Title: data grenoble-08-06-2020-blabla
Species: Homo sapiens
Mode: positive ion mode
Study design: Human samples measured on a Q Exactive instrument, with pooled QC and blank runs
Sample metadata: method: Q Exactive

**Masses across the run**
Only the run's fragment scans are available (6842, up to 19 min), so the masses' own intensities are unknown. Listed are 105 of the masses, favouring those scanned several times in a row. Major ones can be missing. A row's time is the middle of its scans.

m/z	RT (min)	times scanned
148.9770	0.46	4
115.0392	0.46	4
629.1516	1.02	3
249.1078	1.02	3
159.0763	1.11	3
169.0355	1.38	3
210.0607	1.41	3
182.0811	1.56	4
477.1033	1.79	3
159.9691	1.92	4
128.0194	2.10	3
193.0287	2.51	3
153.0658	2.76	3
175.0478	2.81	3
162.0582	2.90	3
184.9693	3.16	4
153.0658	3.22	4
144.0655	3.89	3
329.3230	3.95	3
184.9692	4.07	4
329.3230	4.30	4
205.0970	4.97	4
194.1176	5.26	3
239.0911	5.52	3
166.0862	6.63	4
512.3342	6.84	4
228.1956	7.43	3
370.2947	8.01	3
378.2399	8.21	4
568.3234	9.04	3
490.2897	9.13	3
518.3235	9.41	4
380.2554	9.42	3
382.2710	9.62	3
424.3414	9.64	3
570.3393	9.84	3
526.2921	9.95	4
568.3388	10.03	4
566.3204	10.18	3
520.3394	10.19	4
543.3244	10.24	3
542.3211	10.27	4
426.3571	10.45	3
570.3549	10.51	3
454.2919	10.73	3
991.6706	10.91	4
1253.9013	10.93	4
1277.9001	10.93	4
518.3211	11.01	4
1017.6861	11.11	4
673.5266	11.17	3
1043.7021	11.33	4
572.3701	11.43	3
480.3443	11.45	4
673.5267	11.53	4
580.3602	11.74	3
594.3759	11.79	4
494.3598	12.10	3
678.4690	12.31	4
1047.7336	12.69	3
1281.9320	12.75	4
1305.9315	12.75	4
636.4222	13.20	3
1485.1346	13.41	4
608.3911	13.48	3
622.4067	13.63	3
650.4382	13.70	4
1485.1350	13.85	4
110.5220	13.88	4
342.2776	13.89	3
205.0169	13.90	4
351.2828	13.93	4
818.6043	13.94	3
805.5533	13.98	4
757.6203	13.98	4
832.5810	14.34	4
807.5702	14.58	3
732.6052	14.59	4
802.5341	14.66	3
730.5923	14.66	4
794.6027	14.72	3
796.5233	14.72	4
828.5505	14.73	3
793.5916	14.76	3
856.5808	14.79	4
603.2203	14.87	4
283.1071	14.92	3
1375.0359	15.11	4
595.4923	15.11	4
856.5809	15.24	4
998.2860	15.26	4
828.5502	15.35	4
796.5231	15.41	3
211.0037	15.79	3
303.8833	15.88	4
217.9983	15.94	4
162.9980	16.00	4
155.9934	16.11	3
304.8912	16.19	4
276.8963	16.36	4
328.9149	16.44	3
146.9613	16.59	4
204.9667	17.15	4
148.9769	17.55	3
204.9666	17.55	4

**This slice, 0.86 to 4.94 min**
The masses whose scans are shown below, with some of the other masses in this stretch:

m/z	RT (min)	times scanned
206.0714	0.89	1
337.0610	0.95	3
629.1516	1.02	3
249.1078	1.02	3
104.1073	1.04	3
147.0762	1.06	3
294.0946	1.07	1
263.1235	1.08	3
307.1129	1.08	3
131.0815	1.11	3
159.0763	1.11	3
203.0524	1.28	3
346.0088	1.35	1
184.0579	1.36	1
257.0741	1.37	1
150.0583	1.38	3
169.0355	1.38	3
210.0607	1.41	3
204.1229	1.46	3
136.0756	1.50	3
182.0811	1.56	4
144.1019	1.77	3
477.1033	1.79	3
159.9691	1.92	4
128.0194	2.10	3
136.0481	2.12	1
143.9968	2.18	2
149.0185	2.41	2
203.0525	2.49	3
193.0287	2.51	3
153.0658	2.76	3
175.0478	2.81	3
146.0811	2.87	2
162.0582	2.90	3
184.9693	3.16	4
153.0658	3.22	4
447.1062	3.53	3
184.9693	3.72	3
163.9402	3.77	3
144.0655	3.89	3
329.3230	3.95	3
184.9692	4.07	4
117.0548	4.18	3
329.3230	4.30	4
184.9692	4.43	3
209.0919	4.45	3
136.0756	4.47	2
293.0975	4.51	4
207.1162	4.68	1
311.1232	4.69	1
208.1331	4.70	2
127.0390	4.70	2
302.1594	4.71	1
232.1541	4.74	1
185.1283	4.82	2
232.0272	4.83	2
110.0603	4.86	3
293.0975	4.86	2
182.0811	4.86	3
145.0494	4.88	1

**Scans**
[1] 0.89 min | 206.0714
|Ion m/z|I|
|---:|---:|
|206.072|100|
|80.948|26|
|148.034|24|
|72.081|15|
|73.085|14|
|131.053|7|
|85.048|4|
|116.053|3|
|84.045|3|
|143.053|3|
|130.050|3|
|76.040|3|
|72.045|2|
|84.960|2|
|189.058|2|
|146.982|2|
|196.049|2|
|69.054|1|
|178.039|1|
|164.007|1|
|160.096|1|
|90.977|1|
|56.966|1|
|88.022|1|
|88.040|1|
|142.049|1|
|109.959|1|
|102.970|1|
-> Fragments with one fitting formula: 130.050 C5H8NO3+, 84.045 C4H6NO+, 76.040 C2H6NO2+, 72.081 C4H10N+, 72.045 C3H6NO+.

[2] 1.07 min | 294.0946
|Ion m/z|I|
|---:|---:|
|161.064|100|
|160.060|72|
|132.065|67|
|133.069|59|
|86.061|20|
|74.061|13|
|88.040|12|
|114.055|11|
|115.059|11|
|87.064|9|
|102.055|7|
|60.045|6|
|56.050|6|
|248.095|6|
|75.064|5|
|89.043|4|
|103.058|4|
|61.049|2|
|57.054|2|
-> Fragments with one fitting formula: 132.065 C5H10NO3+, 114.055 C5H8NO2+, 102.055 C4H8NO2+, 88.040 C3H6NO2+, 86.061 C4H8NO+, 74.061 C3H8NO+.

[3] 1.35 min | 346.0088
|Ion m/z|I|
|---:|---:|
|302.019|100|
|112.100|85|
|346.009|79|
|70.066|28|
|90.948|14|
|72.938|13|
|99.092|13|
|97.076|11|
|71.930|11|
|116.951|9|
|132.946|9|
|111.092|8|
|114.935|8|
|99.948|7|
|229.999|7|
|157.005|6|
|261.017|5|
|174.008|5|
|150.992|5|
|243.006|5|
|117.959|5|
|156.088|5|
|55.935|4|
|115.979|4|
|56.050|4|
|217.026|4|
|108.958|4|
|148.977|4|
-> Reads as iron adduct ion (FeC10H14N2O8+). Estimated probability 0.67.

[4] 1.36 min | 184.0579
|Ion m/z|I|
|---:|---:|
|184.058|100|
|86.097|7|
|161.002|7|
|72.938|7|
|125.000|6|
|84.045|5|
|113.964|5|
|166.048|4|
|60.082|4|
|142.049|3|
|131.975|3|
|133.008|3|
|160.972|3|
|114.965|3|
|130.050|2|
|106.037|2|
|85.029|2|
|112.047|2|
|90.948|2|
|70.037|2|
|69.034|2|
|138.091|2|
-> Ion formula probably C6H11NNaO4+. A better scan would help confirm this.

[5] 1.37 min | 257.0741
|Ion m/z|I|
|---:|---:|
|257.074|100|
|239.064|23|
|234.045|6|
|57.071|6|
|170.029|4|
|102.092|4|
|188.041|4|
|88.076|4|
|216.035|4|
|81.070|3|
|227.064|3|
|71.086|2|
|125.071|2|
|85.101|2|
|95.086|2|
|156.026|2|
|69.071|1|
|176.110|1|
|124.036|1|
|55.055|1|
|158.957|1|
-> Tentatively Ethylenediaminetriacetic acid, O=C(O)CNCCN(CC(=O)O)CC(=O)O (C8H14N2O6, [M+Na]+). Estimated probability 0.66. Class: Carboxylic acids and derivatives. This ion alone may not settle the call.
Peak formulas, by exact mass:
- m/z 257.074 precursor
- m/z 239.064 C8H12N2NaO5+ (H2O lost)
- m/z 227.064 C7H12N2NaO5+ (CH2O lost)
- m/z 156.026 C4H7NNaO4+ (C4H7NO2 lost)
- m/z 125.071 C6H9N2O+ (C2H5NaO5 lost)
- m/z 102.092 C5H12NO+ (C3H2NNaO5 lost)
- m/z 95.086 C7H11+ (CH3N2NaO6 lost)
- m/z 88.076 C4H10NO+ (C4H4NNaO5 lost)
- m/z 85.101 C6H13+ (C2HN2NaO6 lost)
- m/z 81.070 C6H9+ (C2H5N2NaO6 lost)
- m/z 71.086 C5H11+ (C3H3N2NaO6 lost)
- m/z 69.071 C5H9+ (C3H5N2NaO6 lost)
- m/z 57.071 C4H9+
- m/z 55.055 C4H7+

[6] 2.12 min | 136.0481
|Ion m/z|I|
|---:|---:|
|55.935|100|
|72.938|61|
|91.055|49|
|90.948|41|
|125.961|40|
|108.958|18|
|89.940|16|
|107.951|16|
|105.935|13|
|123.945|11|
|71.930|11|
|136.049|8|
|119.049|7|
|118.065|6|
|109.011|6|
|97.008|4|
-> Likely inorganic or metal-containing ion. Estimated probability 0.80.

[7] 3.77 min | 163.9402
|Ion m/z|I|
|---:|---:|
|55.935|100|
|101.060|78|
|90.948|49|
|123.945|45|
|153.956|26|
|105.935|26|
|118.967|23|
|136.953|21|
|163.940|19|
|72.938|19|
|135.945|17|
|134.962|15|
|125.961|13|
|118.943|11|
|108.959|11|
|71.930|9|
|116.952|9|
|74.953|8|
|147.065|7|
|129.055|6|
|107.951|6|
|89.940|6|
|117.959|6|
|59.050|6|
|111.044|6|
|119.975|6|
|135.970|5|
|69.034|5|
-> Likely inorganic or metal-containing ion. Estimated probability 0.80.

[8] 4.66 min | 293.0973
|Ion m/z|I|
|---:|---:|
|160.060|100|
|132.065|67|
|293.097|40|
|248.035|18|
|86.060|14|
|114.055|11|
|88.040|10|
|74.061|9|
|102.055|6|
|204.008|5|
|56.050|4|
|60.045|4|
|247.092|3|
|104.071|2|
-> Level 2: EDTA | C10H16N2O8 | [M+H]+ | O=C(O)CN(CCN(CC(=O)O)CC(=O)O)CC(=O)O.
Peak formulas, by exact mass:
- m/z 293.097 precursor
- m/z 160.060 C6H10NO4+ (piece *CCN(CC(=O)O)CC(=O)O)
- m/z 132.065 C5H10NO3+ (C5H7NO5 lost)
- m/z 114.055 C5H8NO2+ (C5H9NO6 lost)
- m/z 104.071 C4H10NO2+ (C6H7NO6 lost)
- m/z 102.055 C4H8NO2+ (C6H9NO6 lost)
- m/z 88.040 C3H6NO2+
- m/z 86.060 C4H8NO+
- m/z 74.061 C3H8NO+
- m/z 60.045 C2H6NO+
- m/z 56.050 C3H6N+

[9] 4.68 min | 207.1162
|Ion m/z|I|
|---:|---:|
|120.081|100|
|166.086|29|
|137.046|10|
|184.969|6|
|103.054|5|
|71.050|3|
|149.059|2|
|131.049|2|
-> Candidate ion formulas, none certain: C8H19N2O2S+, score 0.14.

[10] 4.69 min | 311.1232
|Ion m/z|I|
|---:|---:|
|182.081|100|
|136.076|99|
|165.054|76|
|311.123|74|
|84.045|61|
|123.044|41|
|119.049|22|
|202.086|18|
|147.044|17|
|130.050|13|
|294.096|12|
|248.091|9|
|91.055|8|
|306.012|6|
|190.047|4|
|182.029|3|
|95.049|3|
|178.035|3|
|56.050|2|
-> Neutral formula C14H18N2O6 ([M+H]+); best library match Glutamyltyrosine, SMILES NC(CCC(=O)NC(Cc1ccc(O)cc1)C(=O)O)C(=O)O.
Peak formulas, by exact mass:
- m/z 311.123 precursor
- m/z 248.091 C13H14NO4+ (CH5NO2 lost)
- m/z 202.086 C12H12NO2+ (C2H7NO4 lost)
- m/z 182.081 C9H12NO3+ (piece *NC(Cc1ccc(O)cc1)C(=O)O)
- m/z 165.054 C9H9O3+ (piece *C(Cc1ccc(O)cc1)C(=O)O)
- m/z 147.044 C9H7O2+ (C5H12N2O4 lost)
- m/z 136.076 C8H10NO+ tyrosine immonium
- m/z 130.050 C5H8NO3+ (piece *C(=O)CCC(N)C(=O)O)
- m/z 123.044 C7H7O2+ (C7H12N2O4 lost)
- m/z 119.049 C8H7O+ (C6H12N2O5 lost)
- m/z 95.049 C6H7O+ (piece *c1ccc(O)cc1)
- m/z 91.055 C7H7+ benzyl/tropylium
- m/z 84.045 C4H6NO+

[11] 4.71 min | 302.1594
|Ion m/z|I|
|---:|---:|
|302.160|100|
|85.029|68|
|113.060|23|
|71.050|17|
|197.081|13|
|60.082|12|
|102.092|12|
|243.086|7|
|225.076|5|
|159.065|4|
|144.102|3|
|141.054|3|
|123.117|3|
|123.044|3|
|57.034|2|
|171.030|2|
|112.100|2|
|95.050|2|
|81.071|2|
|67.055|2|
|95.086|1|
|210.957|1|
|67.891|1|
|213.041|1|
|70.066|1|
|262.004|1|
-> Fragments are those of a acylcarnitine. Mass fits CAR 7:2;O2, C14H23NO6, as [M+H]+.
Peak formulas, by exact mass:
- m/z 302.160 precursor
- m/z 243.086 C11H15O6+ (C3H9N lost)
- m/z 225.076 C11H13O5+
- m/z 197.081 C10H13O4+ (C4H11NO2 lost)
- m/z 159.065 C7H11O4+ (C7H13NO2 lost)
- m/z 144.102 C7H14NO2+ (C7H10O4 lost)
- m/z 113.060 C6H9O2+ (C8H15NO4 lost)
- m/z 102.092 C5H12NO+
- m/z 85.029 C4H5O2+
- m/z 71.050 C4H7O+
- m/z 60.082 C3H10N+

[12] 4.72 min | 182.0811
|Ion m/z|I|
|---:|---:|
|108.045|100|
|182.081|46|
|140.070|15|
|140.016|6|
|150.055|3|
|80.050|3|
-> The ion is C9H12NO3+. Estimated probability 1.00.
Peak formulas, by exact mass:
- m/z 182.081 precursor
- m/z 140.070 C7H10NO2+ (C2H2O lost)
- m/z 108.045 C6H6NO+ (C3H6O2 lost)

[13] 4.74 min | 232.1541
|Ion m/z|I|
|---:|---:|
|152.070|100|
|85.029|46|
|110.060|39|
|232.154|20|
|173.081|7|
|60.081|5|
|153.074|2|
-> Level 3: CAR 4:0 | C11H21NO4 | [M+H]+. Branching and the place of the chain on the backbone are not determined.
Peak formulas, by exact mass:
- m/z 232.154 precursor
- m/z 173.081 C8H13O4+ (C3H9N lost)
- m/z 152.070 C8H10NO2+
- m/z 110.060 C6H8NO+
- m/z 85.029 C4H5O2+ (C7H17NO2 lost)
- m/z 60.081 C3H10N+ (C8H12O4 lost)

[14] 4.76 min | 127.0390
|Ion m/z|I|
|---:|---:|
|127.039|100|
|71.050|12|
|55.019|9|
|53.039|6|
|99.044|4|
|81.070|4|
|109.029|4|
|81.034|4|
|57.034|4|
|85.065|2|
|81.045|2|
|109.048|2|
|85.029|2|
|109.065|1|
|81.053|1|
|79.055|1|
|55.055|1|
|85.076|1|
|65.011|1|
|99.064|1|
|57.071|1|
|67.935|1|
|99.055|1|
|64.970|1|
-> The ion is C6H7O3+. Estimated probability 1.00.
Peak formulas, by exact mass:
- m/z 127.039 precursor
- m/z 109.029 C6H5O2+ (H2O lost)
- m/z 99.044 C5H7O2+ (CO lost)
- m/z 85.029 C4H5O2+ (C2H2O lost)
- m/z 81.034 C5H5O+ (CH2O2 lost)
- m/z 71.050 C4H7O+ (C2O2 lost)
- m/z 57.034 C3H5O+ (C3H2O2 lost)
- m/z 55.055 C4H7+ (C2O3 lost)
- m/z 55.019 C3H3O+ (C3H4O2 lost)
- m/z 53.039 C4H5+ (C2H2O3 lost)

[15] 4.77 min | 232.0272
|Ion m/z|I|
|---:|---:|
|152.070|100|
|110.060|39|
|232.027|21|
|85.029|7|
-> [M+H]+ of C8H9NO5S: Paracetamol sulfate, CC(=O)Nc1ccc(OS(=O)(=O)O)cc1. Estimated probability 0.90.
Candidates for C8H9NO5S [M+H]+, with the chance of each:
- Paracetamol sulfate, CC(=O)Nc1ccc(OS(=O)(=O)O)cc1 0.90
- not listed 0.10
Peak formulas, by exact mass:
- m/z 232.027 precursor
- m/z 152.070 C8H10NO2+ (piece *Oc1ccc(NC(C)=O)cc1)
- m/z 110.060 C6H8NO+ (C2H2O4S lost)
- m/z 85.029 C4H5O2+ (C4H5NO3S lost)

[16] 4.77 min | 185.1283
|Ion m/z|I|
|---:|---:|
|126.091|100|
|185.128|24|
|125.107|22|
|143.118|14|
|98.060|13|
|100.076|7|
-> The ion is C9H17N2O2+. Estimated probability 1.00. Class: Pyrrolidines.
Peak formulas, by exact mass:
- m/z 185.128 precursor
- m/z 143.118 C7H15N2O+ (C2H2O lost)
- m/z 126.091 C7H12NO+ (C2H5NO lost)
- m/z 125.107 C7H13N2+ (C2H4O2 lost)
- m/z 100.076 C5H10NO+ (C4H7NO lost)
- m/z 98.060 C5H8NO+ (C4H9NO lost)

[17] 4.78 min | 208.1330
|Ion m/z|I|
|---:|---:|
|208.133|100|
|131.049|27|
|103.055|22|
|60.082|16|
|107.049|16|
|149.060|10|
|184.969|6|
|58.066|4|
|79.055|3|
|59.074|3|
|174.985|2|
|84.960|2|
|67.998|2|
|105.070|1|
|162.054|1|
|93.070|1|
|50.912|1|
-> The ion is C12H18NO2+. Estimated probability 1.00.
Candidates for C12H17NO2 [M]+, with the chance of each:
- Phenylalanine betaine, C[N+](C)(C)C(Cc1ccccc1)C(=O)[O-] 0.11
- not listed 0.89
Peak formulas, by exact mass:
- m/z 208.133 precursor
- m/z 149.060 C9H9O2+ (C3H9N lost)
- m/z 131.049 C9H7O+
- m/z 107.049 C7H7O+ (C5H11NO lost)
- m/z 105.070 C8H9+ (C4H9NO2 lost)
- m/z 103.055 C8H7+ (C4H11NO2 lost)
- m/z 79.055 C6H7+ (C6H11NO2 lost)
- m/z 60.082 C3H10N+ (C9H8O2 lost)
- m/z 58.066 C3H8N+ (C9H10O2 lost)

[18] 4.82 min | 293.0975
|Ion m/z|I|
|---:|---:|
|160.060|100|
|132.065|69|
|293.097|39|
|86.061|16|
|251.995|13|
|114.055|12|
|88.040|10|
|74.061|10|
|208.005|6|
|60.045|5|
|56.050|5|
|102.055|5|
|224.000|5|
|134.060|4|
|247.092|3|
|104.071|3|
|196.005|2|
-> Neutral formula C10H16N2O8 ([M+H]+); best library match EDTA, SMILES O=C(O)CN(CCN(CC(=O)O)CC(=O)O)CC(=O)O.
Peak formulas, by exact mass:
- m/z 293.097 precursor
- m/z 160.060 C6H10NO4+ (piece *CCN(CC(=O)O)CC(=O)O)
- m/z 132.065 C5H10NO3+ (C5H7NO5 lost)
- m/z 114.055 C5H8NO2+ (C5H9NO6 lost)
- m/z 104.071 C4H10NO2+ (C6H7NO6 lost)
- m/z 102.055 C4H8NO2+ (C6H9NO6 lost)
- m/z 88.040 C3H6NO2+
- m/z 86.061 C4H8NO+
- m/z 74.061 C3H8NO+
- m/z 60.045 C2H6NO+
- m/z 56.050 C3H6N+

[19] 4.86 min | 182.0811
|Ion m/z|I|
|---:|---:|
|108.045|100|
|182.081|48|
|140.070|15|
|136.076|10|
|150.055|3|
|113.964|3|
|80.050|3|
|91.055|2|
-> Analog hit: 3-Hydroxyacetaminophen | CC(=O)Nc1ccc(O)c(O)c1 | [M+H]+ | delta +14.0157 | +CH2. Ion C9H12NO3+, neutral C9H11NO3. The link is tentative.
Peak formulas, by exact mass:
- m/z 182.081 precursor
- m/z 150.055 C8H8NO2+ (CH4O lost)
- m/z 140.070 C7H10NO2+ (C2H2O lost)
- m/z 136.076 C8H10NO+ (CH2O2 lost)
- m/z 108.045 C6H6NO+ (C3H6O2 lost)
- m/z 80.050 C5H6N+ (C4H6O3 lost)

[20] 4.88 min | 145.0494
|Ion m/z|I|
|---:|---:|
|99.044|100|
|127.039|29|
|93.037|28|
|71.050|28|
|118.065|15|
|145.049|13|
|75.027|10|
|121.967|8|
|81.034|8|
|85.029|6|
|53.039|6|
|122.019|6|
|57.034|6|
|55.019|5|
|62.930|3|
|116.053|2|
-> The ion is C6H9O4+. Estimated probability 1.00.
Peak formulas, by exact mass:
- m/z 145.049 precursor
- m/z 127.039 C6H7O3+ (H2O lost)
- m/z 99.044 C5H7O2+ (CH2O2 lost)
- m/z 85.029 C4H5O2+ (C2H4O2 lost)
- m/z 81.034 C5H5O+ (CH2O2 + H2O lost)
- m/z 71.050 C4H7O+ (C2H2O3 lost)
- m/z 57.034 C3H5O+ (C3H4O3 lost)
- m/z 55.019 C3H3O+ (C3H6O3 lost)
- m/z 53.039 C4H5+ (C2H4O4 lost)

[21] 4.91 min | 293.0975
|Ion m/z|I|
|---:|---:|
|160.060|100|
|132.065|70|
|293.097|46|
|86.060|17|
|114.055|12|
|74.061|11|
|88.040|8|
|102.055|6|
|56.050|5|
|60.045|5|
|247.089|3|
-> [M+H]+ of EDTA (C10H16N2O8); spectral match. O=C(O)CN(CCN(CC(=O)O)CC(=O)O)CC(=O)O.
Peak formulas, by exact mass:
- m/z 293.097 precursor
- m/z 160.060 C6H10NO4+ (piece *CCN(CC(=O)O)CC(=O)O)
- m/z 132.065 C5H10NO3+ (C5H7NO5 lost)
- m/z 114.055 C5H8NO2+ (C5H9NO6 lost)
- m/z 102.055 C4H8NO2+ (C6H9NO6 lost)
- m/z 88.040 C3H6NO2+
- m/z 86.060 C4H8NO+
- m/z 74.061 C3H8NO+
- m/z 60.045 C2H6NO+
- m/z 56.050 C3H6N+

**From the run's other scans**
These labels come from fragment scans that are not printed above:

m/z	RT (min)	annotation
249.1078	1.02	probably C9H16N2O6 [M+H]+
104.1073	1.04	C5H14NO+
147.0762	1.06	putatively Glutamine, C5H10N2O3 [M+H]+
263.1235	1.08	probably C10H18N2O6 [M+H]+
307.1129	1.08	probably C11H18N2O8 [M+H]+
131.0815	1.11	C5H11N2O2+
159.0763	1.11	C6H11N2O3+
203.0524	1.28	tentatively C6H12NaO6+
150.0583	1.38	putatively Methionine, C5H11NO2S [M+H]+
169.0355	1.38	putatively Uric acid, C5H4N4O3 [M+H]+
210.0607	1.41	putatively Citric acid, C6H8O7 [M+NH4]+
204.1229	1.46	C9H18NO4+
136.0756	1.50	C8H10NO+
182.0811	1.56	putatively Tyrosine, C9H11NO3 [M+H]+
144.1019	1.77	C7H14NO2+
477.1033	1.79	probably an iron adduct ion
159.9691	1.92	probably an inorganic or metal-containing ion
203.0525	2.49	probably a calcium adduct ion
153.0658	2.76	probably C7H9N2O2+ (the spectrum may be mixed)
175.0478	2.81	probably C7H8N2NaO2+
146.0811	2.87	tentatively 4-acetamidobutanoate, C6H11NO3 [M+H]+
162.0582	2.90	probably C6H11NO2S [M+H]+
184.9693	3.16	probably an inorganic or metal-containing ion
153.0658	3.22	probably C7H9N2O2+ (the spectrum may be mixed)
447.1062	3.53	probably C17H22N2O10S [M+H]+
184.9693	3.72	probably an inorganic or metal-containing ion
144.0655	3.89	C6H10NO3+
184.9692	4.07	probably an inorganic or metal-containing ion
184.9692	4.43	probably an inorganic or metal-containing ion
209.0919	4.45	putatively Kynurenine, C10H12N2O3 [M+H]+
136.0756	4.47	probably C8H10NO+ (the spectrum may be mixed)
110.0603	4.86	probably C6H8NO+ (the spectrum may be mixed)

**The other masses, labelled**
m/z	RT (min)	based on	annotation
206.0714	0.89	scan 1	not assigned
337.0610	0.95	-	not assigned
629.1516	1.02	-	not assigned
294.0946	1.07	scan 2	not assigned
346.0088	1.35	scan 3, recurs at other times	probably an iron adduct ion (perhaps background, or a peak's tail)
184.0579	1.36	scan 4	tentatively C6H11NNaO4+
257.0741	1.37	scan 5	tentatively Ethylenediaminetriacetic acid, C8H14N2O6 [M+Na]+
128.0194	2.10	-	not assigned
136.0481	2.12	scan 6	probably an inorganic or metal-containing ion
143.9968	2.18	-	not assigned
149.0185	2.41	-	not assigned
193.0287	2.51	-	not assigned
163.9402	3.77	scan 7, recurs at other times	probably an inorganic or metal-containing ion (perhaps background, or a peak's tail)
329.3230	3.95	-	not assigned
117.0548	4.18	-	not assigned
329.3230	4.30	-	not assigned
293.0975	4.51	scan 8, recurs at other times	putatively EDTA, C10H16N2O8 [M+H]+, usually a lab contaminant (perhaps background, or a peak's tail)
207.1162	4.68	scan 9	not assigned
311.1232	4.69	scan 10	putatively Glutamyltyrosine, C14H18N2O6 [M+H]+
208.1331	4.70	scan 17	C12H18NO2+
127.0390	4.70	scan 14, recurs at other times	C6H7O3+ (perhaps background, or a peak's tail)
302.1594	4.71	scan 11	CAR 7:2;O2, C14H23NO6 [M+H]+
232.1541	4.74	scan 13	CAR 4:0, C11H21NO4 [M+H]+
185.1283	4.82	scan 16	C9H17N2O2+
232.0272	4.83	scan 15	Paracetamol sulfate, C8H9NO5S [M+H]+
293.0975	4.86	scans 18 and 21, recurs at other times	putatively EDTA, C10H16N2O8 [M+H]+, usually a lab contaminant (perhaps background, or a peak's tail)
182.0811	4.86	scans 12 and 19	probably C9H11NO3 [M+H]+
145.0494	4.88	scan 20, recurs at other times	C6H9O4+ (perhaps background, or a peak's tail)